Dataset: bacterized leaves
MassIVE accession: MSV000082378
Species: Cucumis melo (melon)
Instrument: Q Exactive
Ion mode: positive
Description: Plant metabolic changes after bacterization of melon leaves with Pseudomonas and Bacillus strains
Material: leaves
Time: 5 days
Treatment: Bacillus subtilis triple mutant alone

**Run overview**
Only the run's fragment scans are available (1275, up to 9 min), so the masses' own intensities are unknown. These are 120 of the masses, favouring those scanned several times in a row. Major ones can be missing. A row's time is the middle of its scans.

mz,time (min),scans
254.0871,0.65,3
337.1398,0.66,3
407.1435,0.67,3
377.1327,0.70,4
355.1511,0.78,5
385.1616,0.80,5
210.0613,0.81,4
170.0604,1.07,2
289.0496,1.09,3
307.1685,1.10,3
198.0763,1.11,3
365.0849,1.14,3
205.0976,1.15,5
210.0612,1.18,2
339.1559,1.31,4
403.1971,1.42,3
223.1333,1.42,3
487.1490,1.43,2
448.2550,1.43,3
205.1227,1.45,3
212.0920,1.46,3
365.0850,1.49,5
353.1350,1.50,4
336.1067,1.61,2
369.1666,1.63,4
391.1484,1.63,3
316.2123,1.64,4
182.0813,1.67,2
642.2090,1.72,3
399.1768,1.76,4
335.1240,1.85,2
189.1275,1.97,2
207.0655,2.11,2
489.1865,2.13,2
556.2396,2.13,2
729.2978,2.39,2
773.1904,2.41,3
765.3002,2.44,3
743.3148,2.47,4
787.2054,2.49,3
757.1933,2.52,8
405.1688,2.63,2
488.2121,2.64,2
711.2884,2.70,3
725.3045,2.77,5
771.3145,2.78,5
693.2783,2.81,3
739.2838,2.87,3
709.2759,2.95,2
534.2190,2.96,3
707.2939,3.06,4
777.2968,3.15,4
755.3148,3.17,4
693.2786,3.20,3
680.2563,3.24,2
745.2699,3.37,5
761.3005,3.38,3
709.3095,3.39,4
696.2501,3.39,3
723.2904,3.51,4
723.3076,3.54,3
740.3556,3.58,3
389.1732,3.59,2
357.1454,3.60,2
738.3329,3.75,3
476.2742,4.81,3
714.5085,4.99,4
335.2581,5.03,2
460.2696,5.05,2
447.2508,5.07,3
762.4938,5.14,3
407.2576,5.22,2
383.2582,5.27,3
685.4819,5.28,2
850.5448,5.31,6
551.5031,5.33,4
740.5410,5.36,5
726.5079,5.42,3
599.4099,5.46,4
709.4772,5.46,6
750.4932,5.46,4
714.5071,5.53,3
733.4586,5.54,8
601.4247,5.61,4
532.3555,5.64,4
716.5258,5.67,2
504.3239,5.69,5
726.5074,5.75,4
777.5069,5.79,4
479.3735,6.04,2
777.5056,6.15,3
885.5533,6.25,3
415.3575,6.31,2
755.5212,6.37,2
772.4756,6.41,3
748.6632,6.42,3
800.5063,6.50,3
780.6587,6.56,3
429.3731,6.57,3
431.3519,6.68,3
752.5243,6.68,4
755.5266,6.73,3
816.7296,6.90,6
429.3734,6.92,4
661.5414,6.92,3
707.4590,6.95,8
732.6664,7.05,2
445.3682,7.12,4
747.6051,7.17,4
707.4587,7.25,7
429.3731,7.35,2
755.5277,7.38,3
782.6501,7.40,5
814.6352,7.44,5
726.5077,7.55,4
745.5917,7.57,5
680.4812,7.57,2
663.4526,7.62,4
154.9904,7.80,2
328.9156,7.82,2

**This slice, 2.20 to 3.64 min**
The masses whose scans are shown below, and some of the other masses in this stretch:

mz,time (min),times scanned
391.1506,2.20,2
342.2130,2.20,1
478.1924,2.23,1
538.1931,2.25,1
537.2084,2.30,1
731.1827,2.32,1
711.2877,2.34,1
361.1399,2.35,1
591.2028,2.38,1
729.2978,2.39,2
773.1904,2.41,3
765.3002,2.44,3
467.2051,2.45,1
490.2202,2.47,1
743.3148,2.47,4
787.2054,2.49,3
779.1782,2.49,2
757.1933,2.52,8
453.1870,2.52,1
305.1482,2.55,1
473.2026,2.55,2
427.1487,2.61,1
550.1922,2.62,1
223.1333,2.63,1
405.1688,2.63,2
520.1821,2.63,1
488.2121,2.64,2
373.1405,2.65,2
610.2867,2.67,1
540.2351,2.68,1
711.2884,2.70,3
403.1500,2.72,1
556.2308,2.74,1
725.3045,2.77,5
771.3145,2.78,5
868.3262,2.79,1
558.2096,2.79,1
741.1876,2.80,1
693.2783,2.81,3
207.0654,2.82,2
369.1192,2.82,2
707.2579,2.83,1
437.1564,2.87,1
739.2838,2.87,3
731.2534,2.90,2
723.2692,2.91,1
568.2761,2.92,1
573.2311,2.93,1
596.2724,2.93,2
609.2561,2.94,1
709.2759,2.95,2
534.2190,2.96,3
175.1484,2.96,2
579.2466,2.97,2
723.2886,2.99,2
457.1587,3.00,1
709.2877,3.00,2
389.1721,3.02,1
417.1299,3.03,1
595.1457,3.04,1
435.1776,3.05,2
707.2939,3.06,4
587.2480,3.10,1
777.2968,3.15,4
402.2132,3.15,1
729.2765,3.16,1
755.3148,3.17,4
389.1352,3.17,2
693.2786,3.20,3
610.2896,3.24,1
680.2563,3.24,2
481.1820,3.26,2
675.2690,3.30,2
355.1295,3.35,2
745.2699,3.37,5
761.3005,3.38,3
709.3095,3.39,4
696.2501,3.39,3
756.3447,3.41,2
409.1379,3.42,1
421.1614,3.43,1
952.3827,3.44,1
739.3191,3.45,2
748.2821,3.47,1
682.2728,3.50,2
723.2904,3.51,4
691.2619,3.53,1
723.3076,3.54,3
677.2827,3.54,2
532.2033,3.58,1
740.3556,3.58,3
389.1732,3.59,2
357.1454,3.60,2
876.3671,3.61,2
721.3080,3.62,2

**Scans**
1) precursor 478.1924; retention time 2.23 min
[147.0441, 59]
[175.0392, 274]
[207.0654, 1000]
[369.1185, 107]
Formula C20H28O12 ([M+NH4]+), rings plus double bonds: 7. No structure assigned.
Peak assignments: m/z 147.0441 C9H7O2+; m/z 175.0392 C10H7O3+; m/z 207.0654 C11H11O4+; m/z 369.1185 C17H21O9+

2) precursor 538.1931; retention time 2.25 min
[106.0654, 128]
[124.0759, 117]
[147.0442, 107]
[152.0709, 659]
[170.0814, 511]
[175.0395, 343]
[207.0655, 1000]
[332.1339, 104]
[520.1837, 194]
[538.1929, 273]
Likely formula C25H31NO12 ([M+H]+, ion C25H32NO12+).
Candidates for C25H31NO12 [M+H]+, with the chance of each: 0.19 COc1cc(C=CC(=O)OCC2OC(OCc3cnc(C)c(O)c3CO)C(O)C(O)C2O)cc(OC)c1O (in silico); 0.81 something else
Peak assignments: m/z 106.0654 C7H8N+; m/z 124.0759 C7H10NO+; m/z 147.0442 C9H7O2+; m/z 152.0709 C8H10NO2+; m/z 170.0814 C8H12NO3+; m/z 175.0395 C10H7O3+; m/z 207.0655 C11H11O4+; m/z 332.1339 C14H22NO8+; m/z 520.1837 C25H30NO11+ loss of H2O; m/z 538.1929 C25H32NO12+ precursor

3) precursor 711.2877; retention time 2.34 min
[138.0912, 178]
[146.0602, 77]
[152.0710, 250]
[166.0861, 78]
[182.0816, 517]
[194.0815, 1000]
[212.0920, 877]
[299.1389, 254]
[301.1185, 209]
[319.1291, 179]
Small ions: 152.0710 C8H10NO2+, 138.0912 C8H12NO+.

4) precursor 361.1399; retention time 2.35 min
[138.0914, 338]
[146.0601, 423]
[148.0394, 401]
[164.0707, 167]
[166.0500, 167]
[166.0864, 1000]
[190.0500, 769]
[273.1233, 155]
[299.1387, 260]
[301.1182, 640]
Likely formula C18H20N2O6 ([M+H]+, ion C18H21N2O6+).
Peak assignments: m/z 138.0914 C8H12NO+; m/z 146.0601 C9H8NO+; m/z 148.0394 C8H6NO2+; m/z 164.0707 C9H10NO2+; m/z 166.0500 C8H8NO3+; m/z 166.0864 C9H12NO2+; m/z 190.0500 C10H8NO3+; m/z 273.1233 C15H17N2O3+ loss of C3H4O3; m/z 299.1387 C17H19N2O3+ loss of CH2O3; m/z 301.1182 C16H17N2O4+ loss of C2H4O2

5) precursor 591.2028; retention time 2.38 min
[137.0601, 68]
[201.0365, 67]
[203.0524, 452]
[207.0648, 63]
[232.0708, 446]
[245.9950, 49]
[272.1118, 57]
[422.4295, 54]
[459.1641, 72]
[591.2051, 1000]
Likely formula C27H36O13 ([M+Na]+, ion C27H36NaO13+).
Candidates for C27H36O13 [M+Na]+, with the chance of each: 0.47 Guaiacylglycerol beta-sinapyl ether 7-O-glucoside, COc1cc(C(OC2OC(CO)C(O)C(O)C2O)C(CO)Oc2c(OC)cc(C=CCO)cc2OC)ccc1O; 0.04 COc1cc(C=CCO)ccc1OC(CO)C(OC1OC(CO)C(O)C(O)C1O)c1cc(OC)c(O)c(OC)c1; 0.04 COc1cc(C(O)C(COC2OC(CO)C(O)C(O)C2O)Oc2c(OC)cc(C=CCO)cc2OC)ccc1O; 0.45 something else
Peak assignments: m/z 137.0601 C8H9O2+; m/z 201.0365 C6H10NaO6+; m/z 203.0524 C6H12NaO6+; m/z 207.0648 C11H11O4+; m/z 232.0708 C11H13NaO4+•; m/z 459.1641 C22H28NaO9+; m/z 591.2051 C27H36NaO13+ precursor

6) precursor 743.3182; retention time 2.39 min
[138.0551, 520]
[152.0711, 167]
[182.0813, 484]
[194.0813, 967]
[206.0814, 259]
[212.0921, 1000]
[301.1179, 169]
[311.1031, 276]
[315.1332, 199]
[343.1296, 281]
Small ions: 152.0711 C8H10NO2+, 138.0551 C7H8NO2+. Ranked ion formulas (unconfirmed): C41H47N2O11+ 0.18.

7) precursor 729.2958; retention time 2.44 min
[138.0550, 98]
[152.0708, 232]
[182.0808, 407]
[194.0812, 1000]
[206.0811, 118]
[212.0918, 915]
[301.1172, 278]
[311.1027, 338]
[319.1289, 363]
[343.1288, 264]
Small ions: 152.0708 C8H10NO2+, 138.0550 C7H8NO2+.

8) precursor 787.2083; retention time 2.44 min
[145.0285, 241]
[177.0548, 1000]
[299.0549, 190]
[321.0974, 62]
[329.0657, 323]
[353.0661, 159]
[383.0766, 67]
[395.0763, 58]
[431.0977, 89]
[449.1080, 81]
COc1cc(C=CC(=O)OCC2OC(OC3C(c4c(O)cc5oc(-c6ccc(O)c(O)c6)cc(=O)c5c4O)OC(CO)C(O)C3O)C(O)C(O)C2O)ccc1O or a close isomer (C37H38O19, [M+H]+). Likely class: Flavonoids.
Candidates for C37H38O19 [M+H]+, with the chance of each: 0.19 COc1cc(C=CC(=O)OCC2OC(OC3C(c4c(O)cc5oc(-c6ccc(O)c(O)c6)cc(=O)c5c4O)OC(CO)C(O)C3O)C(O)C(O)C2O)ccc1O; 0.08 7-O-(6-feruoylglucosyl)isoorientin, COc1cc(C=CC(=O)OCC2OC(Oc3cc4oc(-c5ccc(O)c(O)c5)cc(=O)c4c(O)c3C3OC(CO)C(O)C(O)C3O)C(O)C(O)C2O)ccc1O; 0.73 something else
Peak assignments: m/z 145.0285 C9H5O2+; m/z 177.0548 C10H9O3+; m/z 299.0549 C16H11O6+; m/z 321.0974 C16H17O7+; m/z 329.0657 C17H13O7+; m/z 353.0661 C19H13O7+; m/z 383.0766 C20H15O8+; m/z 395.0763 C21H15O8+; m/z 431.0977 C21H19O10+; m/z 449.1080 C21H21O11+

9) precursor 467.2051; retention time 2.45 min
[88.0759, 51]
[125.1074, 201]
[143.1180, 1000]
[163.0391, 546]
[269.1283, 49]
Best ion formula, uncertain: C22H31N2O9+.
Peak assignments: m/z 88.0759 C4H10NO+; m/z 125.1074 C7H13N2+; m/z 143.1180 C7H15N2O+; m/z 163.0391 C9H7O3+; m/z 269.1283 C16H17N2O2+

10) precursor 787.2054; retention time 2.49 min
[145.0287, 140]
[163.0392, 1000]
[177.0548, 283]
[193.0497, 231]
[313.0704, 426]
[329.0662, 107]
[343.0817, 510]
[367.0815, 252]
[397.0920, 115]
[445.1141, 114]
Likely formula C37H38O19 ([M+H]+, ion C37H39O19+). Likely class: Flavonoids.
Candidates for C37H38O19 [M+H]+, with the chance of each: 0.09 COc1cc(-c2cc(=O)c3c(O)c(C4OC(CO)C(O)C(O)C4OC4OC(COC(=O)C=Cc5ccc(O)c(O)c5)C(O)C(O)C4O)c(O)cc3o2)ccc1O (in silico); 0.06 COc1cc2oc(-c3ccc(O)c(O)c3)cc(=O)c2c(O)c1C1OC(CO)C(O)C(O)C1OC1OC(COC(=O)C=Cc2ccc(O)c(O)c2)C(O)C(O)C1O (in silico); 0.85 something else
Peak assignments: m/z 145.0287 C9H5O2+; m/z 163.0392 C9H7O3+; m/z 177.0548 C10H9O3+; m/z 193.0497 C10H9O4+; m/z 313.0704 C17H13O6+; m/z 329.0662 C17H13O7+; m/z 343.0817 C18H15O7+; m/z 367.0815 C20H15O7+; m/z 397.0920 C21H17O8+; m/z 445.1141 C22H21O10+

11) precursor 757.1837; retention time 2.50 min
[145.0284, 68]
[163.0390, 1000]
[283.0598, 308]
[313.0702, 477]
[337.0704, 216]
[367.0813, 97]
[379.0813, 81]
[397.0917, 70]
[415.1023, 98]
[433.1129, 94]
Formula C32H36O21 ([M+H]+), rings plus double bonds: 15. No structure assigned.
Peak assignments: m/z 145.0284 C9H5O2+; m/z 163.0390 C9H7O3+; m/z 283.0598 C16H11O5+; m/z 313.0702 C17H13O6+; m/z 337.0704 C19H13O6+; m/z 367.0813 C20H15O7+; m/z 379.0813 C21H15O7+; m/z 397.0917 C21H17O8+; m/z 415.1023 C21H19O9+; m/z 433.1129 C21H21O10+

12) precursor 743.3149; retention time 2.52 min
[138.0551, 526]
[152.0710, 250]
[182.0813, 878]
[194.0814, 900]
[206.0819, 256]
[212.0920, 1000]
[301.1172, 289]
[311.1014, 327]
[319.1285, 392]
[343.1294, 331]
Small ions: 152.0710 C8H10NO2+, 138.0551 C7H8NO2+.

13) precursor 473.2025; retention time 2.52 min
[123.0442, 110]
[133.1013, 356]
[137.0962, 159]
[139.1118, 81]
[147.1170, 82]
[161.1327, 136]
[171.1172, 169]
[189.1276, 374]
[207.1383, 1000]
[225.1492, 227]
The ion is C22H33O11+.
Peak assignments: m/z 123.0442 C7H7O2+; m/z 133.1013 C10H13+; m/z 137.0962 C9H13O+; m/z 139.1118 C9H15O+; m/z 147.1170 C11H15+; m/z 161.1327 C12H17+; m/z 171.1172 C13H15+; m/z 189.1276 C13H17O+; m/z 207.1383 C13H19O2+; m/z 225.1492 C13H21O3+

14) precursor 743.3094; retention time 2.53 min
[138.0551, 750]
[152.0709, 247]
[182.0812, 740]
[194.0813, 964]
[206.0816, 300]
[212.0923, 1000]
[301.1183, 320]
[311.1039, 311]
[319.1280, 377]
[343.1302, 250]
Small ions: 152.0709 C8H10NO2+, 138.0551 C7H8NO2+.

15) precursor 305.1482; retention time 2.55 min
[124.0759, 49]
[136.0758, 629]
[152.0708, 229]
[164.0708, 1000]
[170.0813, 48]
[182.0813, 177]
The ion is C16H21N2O4+. Likely class: Pyridines and derivatives.
Peak assignments: m/z 124.0759 C7H10NO+; m/z 136.0758 C8H10NO+; m/z 152.0708 C8H10NO2+; m/z 164.0708 C9H10NO2+; m/z 170.0813 C8H12NO3+; m/z 182.0813 C9H12NO3+

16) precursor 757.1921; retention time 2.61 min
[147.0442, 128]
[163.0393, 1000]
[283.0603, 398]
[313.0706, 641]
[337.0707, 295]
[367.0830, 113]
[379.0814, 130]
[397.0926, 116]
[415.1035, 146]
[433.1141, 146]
Ion C24H42N2O23P+; neutral C24H41N2O23P, RDBE 6; structure open.
Peak assignments: m/z 147.0442 C9H7O2+; m/z 163.0393 C9H7O3+; m/z 283.0603 C16H11O5+; m/z 313.0706 C17H13O6+; m/z 337.0707 C19H13O6+; m/z 379.0814 C21H15O7+; m/z 433.1141 C21H21O10+

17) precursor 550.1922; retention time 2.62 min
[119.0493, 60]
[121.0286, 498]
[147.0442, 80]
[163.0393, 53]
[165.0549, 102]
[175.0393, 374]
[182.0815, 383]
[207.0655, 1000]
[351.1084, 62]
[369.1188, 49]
Best ion formula, uncertain: C26H32NO12+.
Peak assignments: m/z 119.0493 C8H7O+; m/z 121.0286 C7H5O2+; m/z 147.0442 C9H7O2+; m/z 163.0393 C9H7O3+; m/z 165.0549 C9H9O3+; m/z 175.0393 C10H7O3+; m/z 182.0815 C9H12NO3+; m/z 207.0655 C11H11O4+; m/z 351.1084 C17H19O8+; m/z 369.1188 C17H21O9+

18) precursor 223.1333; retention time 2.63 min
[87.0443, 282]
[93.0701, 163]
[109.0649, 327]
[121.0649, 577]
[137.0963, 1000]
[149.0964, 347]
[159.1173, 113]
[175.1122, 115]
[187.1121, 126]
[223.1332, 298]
The ion is C13H19O3+.
Peak assignments: m/z 87.0443 C4H7O2+; m/z 93.0701 C7H9+; m/z 109.0649 C7H9O+; m/z 121.0649 C8H9O+; m/z 137.0963 C9H13O+ loss of C4H6O2; m/z 149.0964 C10H13O+ loss of C3H6O2; m/z 159.1173 C12H15+ loss of CH2O2 + H2O; m/z 175.1122 C12H15O+ loss of CH4O2; m/z 187.1121 C13H15O+ loss of 2 H2O; m/z 223.1332 C13H19O3+ precursor

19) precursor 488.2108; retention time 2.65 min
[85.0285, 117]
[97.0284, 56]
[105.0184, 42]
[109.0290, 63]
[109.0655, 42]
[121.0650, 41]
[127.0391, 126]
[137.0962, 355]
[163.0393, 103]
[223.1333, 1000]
Likely formula C22H30O11 ([M+NH4]+, ion C22H34NO11+).
Peak assignments: m/z 85.0285 C4H5O2+; m/z 97.0284 C5H5O2+; m/z 105.0184 C3H5O4+; m/z 109.0290 C6H5O2+; m/z 109.0655 C7H9O+; m/z 121.0650 C8H9O+; m/z 127.0391 C6H7O3+; m/z 137.0962 C9H13O+; m/z 163.0393 C9H7O3+; m/z 223.1333 C13H19O3+

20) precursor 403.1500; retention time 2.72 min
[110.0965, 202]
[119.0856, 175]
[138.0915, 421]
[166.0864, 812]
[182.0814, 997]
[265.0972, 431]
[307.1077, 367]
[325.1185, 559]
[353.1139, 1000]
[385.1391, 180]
Best ion formula, uncertain: C20H23N2O7+. This ion alone may not settle the call.
Peak assignments: m/z 110.0965 C7H12N+; m/z 119.0856 C9H11+; m/z 138.0915 C8H12NO+; m/z 166.0864 C9H12NO2+; m/z 182.0814 C9H12NO3+; m/z 265.0972 C16H13N2O2+; m/z 307.1077 C18H15N2O3+; m/z 325.1185 C18H17N2O4+ loss of C2H6O3; m/z 353.1139 C19H17N2O5+; m/z 385.1391 C20H21N2O6+ loss of H2O

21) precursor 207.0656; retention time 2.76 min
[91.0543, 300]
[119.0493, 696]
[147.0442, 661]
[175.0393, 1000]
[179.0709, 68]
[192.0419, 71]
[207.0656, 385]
The ion is C11H11O4+. Likely class: Cinnamic acids and derivatives.
Peak assignments: m/z 91.0543 C7H7+; m/z 119.0493 C8H7O+ loss of C3H4O3; m/z 147.0442 C9H7O2+ loss of C2H4O2; m/z 175.0393 C10H7O3+ loss of CH4O; m/z 179.0709 C10H11O3+ loss of CO; m/z 207.0656 C11H11O4+ precursor

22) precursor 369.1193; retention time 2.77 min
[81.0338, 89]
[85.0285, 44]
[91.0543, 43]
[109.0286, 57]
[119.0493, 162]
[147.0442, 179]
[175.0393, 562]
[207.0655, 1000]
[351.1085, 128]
The ion is C17H21O9+. Likely class: Cinnamic acids and derivatives.
Peak assignments: m/z 81.0338 C5H5O+; m/z 85.0285 C4H5O2+; m/z 91.0543 C7H7+; m/z 109.0286 C6H5O2+; m/z 119.0493 C8H7O+; m/z 147.0442 C9H7O2+; m/z 175.0393 C10H7O3+; m/z 207.0655 C11H11O4+; m/z 351.1085 C17H19O8+ loss of H2O

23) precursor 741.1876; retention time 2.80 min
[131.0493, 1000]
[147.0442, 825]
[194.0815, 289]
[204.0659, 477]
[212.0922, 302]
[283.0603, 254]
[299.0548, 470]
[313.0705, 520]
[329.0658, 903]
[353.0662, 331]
Ion C24H41N2O22S+; neutral C24H40N2O22S, RDBE 6; structure open.
Peak assignments: m/z 131.0493 C9H7O+; m/z 147.0442 C9H7O2+; m/z 194.0815 C10H12NO3+; m/z 204.0659 C11H10NO3+; m/z 212.0922 C10H14NO4+

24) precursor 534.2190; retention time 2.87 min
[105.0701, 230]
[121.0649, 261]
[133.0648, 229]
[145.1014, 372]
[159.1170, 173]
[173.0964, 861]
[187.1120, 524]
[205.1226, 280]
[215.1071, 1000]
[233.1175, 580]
Likely formula C23H32O13 ([M+NH4]+, ion C23H36NO13+).
Peak assignments: m/z 105.0701 C8H9+; m/z 121.0649 C8H9O+; m/z 133.0648 C9H9O+; m/z 145.1014 C11H13+; m/z 159.1170 C12H15+; m/z 173.0964 C12H13O+; m/z 187.1120 C13H15O+; m/z 205.1226 C13H17O2+; m/z 215.1071 C14H15O2+; m/z 233.1175 C14H17O3+

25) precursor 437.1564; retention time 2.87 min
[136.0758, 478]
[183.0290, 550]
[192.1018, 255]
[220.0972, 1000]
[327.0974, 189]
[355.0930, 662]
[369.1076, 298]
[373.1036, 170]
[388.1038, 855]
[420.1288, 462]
Best ion formula, uncertain: C20H25N2O9+.
Peak assignments: m/z 136.0758 C8H10NO+; m/z 183.0290 C8H7O5+; m/z 192.1018 C11H14NO2+; m/z 220.0972 C12H14NO3+; m/z 327.0974 C17H15N2O5+; m/z 355.0930 C18H15N2O6+; m/z 369.1076 C19H17N2O6+; m/z 373.1036 C18H17N2O7+; m/z 388.1038 C19H18NO8+; m/z 420.1288 C20H22NO9+ loss of NH3

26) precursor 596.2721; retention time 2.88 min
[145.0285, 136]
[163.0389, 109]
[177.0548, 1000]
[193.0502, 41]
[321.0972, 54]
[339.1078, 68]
Likely formula C29H38O12 ([M+NH4]+, ion C29H42NO12+).
Peak assignments: m/z 145.0285 C9H5O2+; m/z 163.0389 C9H7O3+; m/z 177.0548 C10H9O3+; m/z 193.0502 C10H9O4+; m/z 321.0972 C16H17O7+; m/z 339.1078 C16H19O8+

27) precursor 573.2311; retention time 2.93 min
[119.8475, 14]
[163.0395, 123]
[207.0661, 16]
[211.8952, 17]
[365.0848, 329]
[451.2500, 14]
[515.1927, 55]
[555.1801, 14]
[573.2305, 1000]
Likely formula C28H38O11 ([M+Na]+, ion C28H38NaO11+).
Candidates for C28H38O11 [M+Na]+, with the chance of each: 0.48 CC(C=CC1(O)C(C)CC(=O)CC1(C)C)OC1OC(COC(=O)C=Cc2ccc(O)c(O)c2)C(O)C(O)C1O; 0.05 CC(=O)CCC1=C(C)C(O)C(OC2OC(COC(=O)C=Cc3ccc(O)c(O)c3)C(O)C(O)C2O)CC1(C)C (in silico); 0.47 something else
Peak assignments: m/z 163.0395 C9H7O3+; m/z 207.0661 C11H11O4+; m/z 365.0848 C15H18NaO9+; m/z 573.2305 C28H38NaO11+ precursor

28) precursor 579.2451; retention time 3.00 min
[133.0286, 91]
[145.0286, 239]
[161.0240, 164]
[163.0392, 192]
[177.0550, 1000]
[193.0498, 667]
Comes out with scan 26, and together they fit one molecule, C29H38O12, as [M+NH4]+ there and [M+H]+ here. So this ion is probably C29H39O12+.
Peak assignments: m/z 133.0286 C8H5O2+; m/z 145.0286 C9H5O2+; m/z 161.0240 C9H5O3+; m/z 163.0392 C9H7O3+; m/z 177.0550 C10H9O3+; m/z 193.0498 C10H9O4+

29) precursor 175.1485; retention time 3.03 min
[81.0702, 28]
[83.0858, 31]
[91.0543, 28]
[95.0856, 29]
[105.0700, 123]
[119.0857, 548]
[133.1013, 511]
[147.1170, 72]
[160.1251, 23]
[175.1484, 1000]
The ion is C13H19+.
Candidates for C13H20O [M+H-H2O]+, with the chance of each: 0.12 2,5,5-trimethyl-1,3,6,7-tetrahydronaphthalen-2-ol, CC1(O)CC=C2C(=CCCC2(C)C)C1; 0.03 CC1=CC2=CC(O)CC(C)(C)C2CC1 (in silico); 0.85 something else
Peak assignments: m/z 81.0702 C6H9+ loss of C7H10; m/z 83.0858 C6H11+ loss of C7H8; m/z 91.0543 C7H7+ loss of C6H12; m/z 95.0856 C7H11+ loss of C6H8; m/z 105.0700 C8H9+ loss of C5H10; m/z 119.0857 C9H11+ loss of C4H8; m/z 133.1013 C10H13+ loss of C3H6; m/z 147.1170 C11H15+ loss of C2H4; m/z 175.1484 C13H19+ precursor

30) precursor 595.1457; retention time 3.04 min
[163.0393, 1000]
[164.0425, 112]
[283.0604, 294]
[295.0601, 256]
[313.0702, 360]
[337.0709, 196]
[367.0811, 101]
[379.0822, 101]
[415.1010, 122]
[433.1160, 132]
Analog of Vitexin 2''-O-p-coumarate (O=C(C=Cc1ccc(O)cc1)OC1C(c2c(O)cc(O)c3c(=O)cc(-c4ccc(O)cc4)oc23)OC(CO)C(O)C1O); mass difference +15.9949, +O. So [M+H]+ of C30H26O13. The formula is firmer than the structure.
Peak assignments: m/z 163.0393 C9H7O3+; m/z 283.0604 C16H11O5+; m/z 295.0601 C17H11O5+; m/z 313.0702 C17H13O6+; m/z 337.0709 C19H13O6+; m/z 367.0811 C20H15O7+; m/z 379.0822 C21H15O7+

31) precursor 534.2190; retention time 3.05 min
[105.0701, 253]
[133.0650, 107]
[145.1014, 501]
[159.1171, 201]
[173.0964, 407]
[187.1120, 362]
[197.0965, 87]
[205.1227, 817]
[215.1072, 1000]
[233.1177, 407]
Likely formula C23H32O13 ([M+NH4]+, ion C23H36NO13+).
Peak assignments: m/z 105.0701 C8H9+; m/z 133.0650 C9H9O+; m/z 145.1014 C11H13+; m/z 159.1171 C12H15+; m/z 173.0964 C12H13O+; m/z 187.1120 C13H15O+; m/z 197.0965 C14H13O+; m/z 205.1227 C13H17O2+; m/z 215.1072 C14H15O2+; m/z 233.1177 C14H17O3+

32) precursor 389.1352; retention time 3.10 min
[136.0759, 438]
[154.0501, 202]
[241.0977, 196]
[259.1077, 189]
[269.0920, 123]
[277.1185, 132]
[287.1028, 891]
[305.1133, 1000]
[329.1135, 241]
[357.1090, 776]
Likely formula C19H20N2O7 ([M+H]+, ion C19H21N2O7+).
Peak assignments: m/z 136.0759 C8H10NO+; m/z 154.0501 C7H8NO3+; m/z 241.0977 C14H13N2O2+; m/z 259.1077 C14H15N2O3+; m/z 269.0920 C15H13N2O3+; m/z 277.1185 C14H17N2O4+; m/z 287.1028 C15H15N2O4+; m/z 305.1133 C15H17N2O5+ loss of C4H4O2; m/z 329.1135 C17H17N2O5+ loss of C2H4O2; m/z 357.1090 C18H17N2O6+ loss of CH4O

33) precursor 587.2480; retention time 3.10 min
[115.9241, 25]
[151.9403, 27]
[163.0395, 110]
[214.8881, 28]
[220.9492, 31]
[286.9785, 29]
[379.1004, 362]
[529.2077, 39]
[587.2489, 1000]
Likely formula C29H40O11 ([M+Na]+, ion C29H40NaO11+).
Peak assignments: m/z 163.0395 C9H7O3+; m/z 379.1004 C16H20NaO9+; m/z 587.2489 C29H40NaO11+ precursor

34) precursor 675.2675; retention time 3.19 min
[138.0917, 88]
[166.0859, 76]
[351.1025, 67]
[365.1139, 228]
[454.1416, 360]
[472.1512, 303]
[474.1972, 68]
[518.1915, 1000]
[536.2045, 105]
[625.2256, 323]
Likely formula C35H38N4O10 ([M+H]+, ion C35H39N4O10+). Likely class: Tetrapyrroles and derivatives.
Peak assignments: m/z 138.0917 C8H12NO+; m/z 166.0859 C9H12NO2+; m/z 365.1139 C20H17N2O5+; m/z 472.1512 C26H22N3O6+; m/z 518.1915 C28H28N3O7+; m/z 536.2045 C28H30N3O8+

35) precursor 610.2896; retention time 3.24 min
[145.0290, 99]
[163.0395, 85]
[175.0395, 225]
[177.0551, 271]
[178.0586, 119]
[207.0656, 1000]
Likely formula C30H40O12 ([M+NH4]+, ion C30H44NO12+).
Peak assignments: m/z 145.0290 C9H5O2+; m/z 163.0395 C9H7O3+; m/z 175.0395 C10H7O3+; m/z 177.0551 C10H9O3+; m/z 207.0656 C11H11O4+

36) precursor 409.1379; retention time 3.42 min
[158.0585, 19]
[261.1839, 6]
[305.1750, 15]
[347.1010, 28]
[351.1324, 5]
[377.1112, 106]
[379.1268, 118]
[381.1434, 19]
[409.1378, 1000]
Likely formula C20H22N2O6 ([M+Na]+, ion C20H22N2NaO6+).
Peak assignments: m/z 158.0585 C8H9NNaO+; m/z 347.1010 C18H16N2NaO4+ loss of C2H6O2; m/z 351.1324 C18H20N2NaO4+ loss of C2H2O2; m/z 377.1112 C19H18N2NaO5+ loss of CH4O; m/z 379.1268 C19H20N2NaO5+ loss of CH2O; m/z 381.1434 C19H22N2NaO5+ loss of CO; m/z 409.1378 C20H22N2NaO6+ precursor

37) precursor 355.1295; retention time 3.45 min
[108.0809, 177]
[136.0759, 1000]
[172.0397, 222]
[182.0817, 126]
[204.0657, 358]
The ion is best explained as C19H19N2O5+.
Peak assignments: m/z 108.0809 C7H10N+; m/z 136.0759 C8H10NO+; m/z 172.0397 C10H6NO2+; m/z 182.0817 C9H12NO3+; m/z 204.0657 C11H10NO3+

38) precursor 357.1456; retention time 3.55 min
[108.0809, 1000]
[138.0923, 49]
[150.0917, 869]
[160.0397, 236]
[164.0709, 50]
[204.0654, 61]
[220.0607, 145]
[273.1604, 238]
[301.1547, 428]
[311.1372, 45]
Best ion formula, uncertain: C19H21N2O5+.
Peak assignments: m/z 108.0809 C7H10N+; m/z 138.0923 C8H12NO+; m/z 150.0917 C9H12NO+; m/z 160.0397 C9H6NO2+; m/z 164.0709 C9H10NO2+; m/z 204.0654 C11H10NO3+; m/z 220.0607 C11H10NO4+; m/z 273.1604 C16H21N2O2+ loss of C3O3; m/z 301.1547 C17H21N2O3+ loss of C2O2

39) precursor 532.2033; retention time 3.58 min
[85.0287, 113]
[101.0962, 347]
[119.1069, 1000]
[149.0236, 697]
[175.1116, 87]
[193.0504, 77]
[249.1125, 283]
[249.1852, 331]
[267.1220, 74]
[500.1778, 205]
The ion is C23H34NO13+.
Peak assignments: m/z 85.0287 C4H5O2+; m/z 101.0962 C6H13O+; m/z 119.1069 C6H15O2+; m/z 149.0236 C8H5O3+; m/z 175.1116 C12H15O+; m/z 193.0504 C10H9O4+; m/z 249.1125 C14H17O4+; m/z 249.1852 C16H25O2+; m/z 267.1220 C14H19O5+; m/z 500.1778 C22H30NO12+ loss of CH4O

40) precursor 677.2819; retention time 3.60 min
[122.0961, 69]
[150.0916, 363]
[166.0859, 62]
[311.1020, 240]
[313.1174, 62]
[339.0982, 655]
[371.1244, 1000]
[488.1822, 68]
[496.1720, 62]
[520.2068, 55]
The ion is C35H41N4O10+. Likely class: Tetrapyrroles and derivatives.
Peak assignments: m/z 122.0961 C8H12N+; m/z 150.0916 C9H12NO+; m/z 166.0859 C9H12NO2+; m/z 311.1020 C17H15N2O4+; m/z 313.1174 C17H17N2O4+; m/z 339.0982 C18H15N2O5+; m/z 371.1244 C19H19N2O6+; m/z 488.1822 C27H26N3O6+; m/z 496.1720 C25H26N3O8+; m/z 520.2068 C28H30N3O7+

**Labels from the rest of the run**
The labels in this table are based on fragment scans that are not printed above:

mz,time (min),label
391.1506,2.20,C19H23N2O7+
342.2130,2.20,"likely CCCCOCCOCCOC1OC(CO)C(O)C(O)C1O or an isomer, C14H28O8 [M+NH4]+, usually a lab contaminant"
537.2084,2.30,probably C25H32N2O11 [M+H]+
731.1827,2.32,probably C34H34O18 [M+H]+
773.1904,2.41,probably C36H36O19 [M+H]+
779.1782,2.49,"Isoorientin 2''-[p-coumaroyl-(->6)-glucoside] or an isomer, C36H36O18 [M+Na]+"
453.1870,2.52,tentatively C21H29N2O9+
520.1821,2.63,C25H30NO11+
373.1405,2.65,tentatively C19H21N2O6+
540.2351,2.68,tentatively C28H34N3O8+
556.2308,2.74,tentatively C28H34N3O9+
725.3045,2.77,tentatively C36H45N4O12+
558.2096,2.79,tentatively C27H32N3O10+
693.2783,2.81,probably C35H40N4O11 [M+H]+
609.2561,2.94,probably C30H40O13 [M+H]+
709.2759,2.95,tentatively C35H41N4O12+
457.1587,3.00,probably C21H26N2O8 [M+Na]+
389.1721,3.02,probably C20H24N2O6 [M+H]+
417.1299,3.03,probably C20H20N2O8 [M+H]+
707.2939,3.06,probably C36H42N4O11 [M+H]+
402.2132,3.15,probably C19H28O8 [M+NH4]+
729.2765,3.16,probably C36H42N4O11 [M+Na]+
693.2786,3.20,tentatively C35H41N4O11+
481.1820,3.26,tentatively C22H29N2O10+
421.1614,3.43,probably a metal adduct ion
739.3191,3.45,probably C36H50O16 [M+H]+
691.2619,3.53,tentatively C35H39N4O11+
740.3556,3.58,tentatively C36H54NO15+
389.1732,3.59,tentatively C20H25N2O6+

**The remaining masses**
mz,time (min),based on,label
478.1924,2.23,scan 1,probably C20H28O12 [M+NH4]+
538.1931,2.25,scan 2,probably C25H31NO12 [M+H]+
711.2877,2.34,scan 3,not assigned
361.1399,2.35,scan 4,probably C18H20N2O6 [M+H]+
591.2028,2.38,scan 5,probably C27H36O13 [M+Na]+
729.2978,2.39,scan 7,not assigned
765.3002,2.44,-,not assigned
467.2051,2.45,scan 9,tentatively C22H31N2O9+
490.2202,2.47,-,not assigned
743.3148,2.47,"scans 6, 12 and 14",not assigned
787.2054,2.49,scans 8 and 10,"COc1cc(C=CC(=O)OCC2OC(OC3C(c4c(O)cc5oc(-c6ccc(O)c(O)c6)cc(=O)c5c4O)OC(CO)C(O)C3O)C(O)C(O)C2O)ccc1O or an isomer, C37H38O19 [M+H]+"
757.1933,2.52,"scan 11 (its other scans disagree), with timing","probably C32H36O21 [M+H]+, though it may just be [M+H]+ of the molecule that gives 779.1782 (C36H36O18)"
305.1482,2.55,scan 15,C16H21N2O4+
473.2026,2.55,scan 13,C22H33O11+
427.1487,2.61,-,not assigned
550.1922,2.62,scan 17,tentatively C26H32NO12+
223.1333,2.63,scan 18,C13H19O3+
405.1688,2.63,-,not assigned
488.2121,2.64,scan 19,probably C22H30O11 [M+NH4]+
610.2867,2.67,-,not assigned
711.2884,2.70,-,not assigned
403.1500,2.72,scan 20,tentatively C20H23N2O7+
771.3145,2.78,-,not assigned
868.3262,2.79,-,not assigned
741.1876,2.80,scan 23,C24H41N2O22S+
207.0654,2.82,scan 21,C11H11O4+
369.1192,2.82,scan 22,C17H21O9+
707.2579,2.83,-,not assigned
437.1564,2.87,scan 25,tentatively C20H25N2O9+
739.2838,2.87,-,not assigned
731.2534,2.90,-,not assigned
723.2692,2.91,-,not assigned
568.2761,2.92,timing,probably [M+NH4]+ of the molecule that gives 573.2311 (C28H38O11)
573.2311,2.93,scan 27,probably C28H38O11 [M+Na]+
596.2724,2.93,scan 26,probably C29H38O12 [M+NH4]+
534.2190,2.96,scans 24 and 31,probably C23H32O13 [M+NH4]+
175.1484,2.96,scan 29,C13H19+
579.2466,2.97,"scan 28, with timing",probably [M+H]+ of the molecule that gives 596.2724 (C29H38O12)
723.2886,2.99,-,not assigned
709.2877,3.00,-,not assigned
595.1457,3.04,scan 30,probably C30H26O13 [M+H]+
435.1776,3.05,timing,probably [M+H]+ of the molecule that gives 457.1587 (C21H26N2O8)
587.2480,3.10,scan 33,probably C29H40O11 [M+Na]+
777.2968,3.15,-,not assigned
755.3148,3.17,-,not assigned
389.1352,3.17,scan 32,probably C19H20N2O7 [M+H]+
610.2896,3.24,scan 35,probably C30H40O12 [M+NH4]+
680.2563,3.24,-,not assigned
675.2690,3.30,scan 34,probably C35H38N4O10 [M+H]+
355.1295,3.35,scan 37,C19H19N2O5+
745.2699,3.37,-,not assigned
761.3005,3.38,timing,probably [M+Na]+ of the molecule that gives 739.3191 (C36H50O16)
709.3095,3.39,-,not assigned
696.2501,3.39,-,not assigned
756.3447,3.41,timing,probably [M+NH4]+ of the molecule that gives 739.3191 (C36H50O16)
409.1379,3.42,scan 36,probably C20H22N2O6 [M+Na]+
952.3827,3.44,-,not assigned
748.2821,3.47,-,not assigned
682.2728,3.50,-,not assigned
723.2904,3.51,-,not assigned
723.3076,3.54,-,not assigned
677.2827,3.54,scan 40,C35H41N4O10+
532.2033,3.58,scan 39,C23H34NO13+
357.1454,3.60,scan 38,tentatively C19H21N2O5+
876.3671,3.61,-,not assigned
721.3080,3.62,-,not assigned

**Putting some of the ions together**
- At 2.93 min, 2 masses probably come from one molecule, C28H38O11: 573.2311 [M+Na]+ and 568.2761 [M+NH4]+.
- At 2.93 min, 2 masses probably come from one molecule, C29H38O12: 596.2724 [M+NH4]+ and 579.2466 [M+H]+.
- At 3.00 min, 2 masses probably come from one molecule, C21H26N2O8: 457.1587 [M+Na]+ and 435.1776 [M+H]+.
- At 3.45 min, 3 masses probably come from one molecule, C36H50O16: 739.3191 [M+H]+, 761.3005 [M+Na]+ and 756.3447 [M+NH4]+.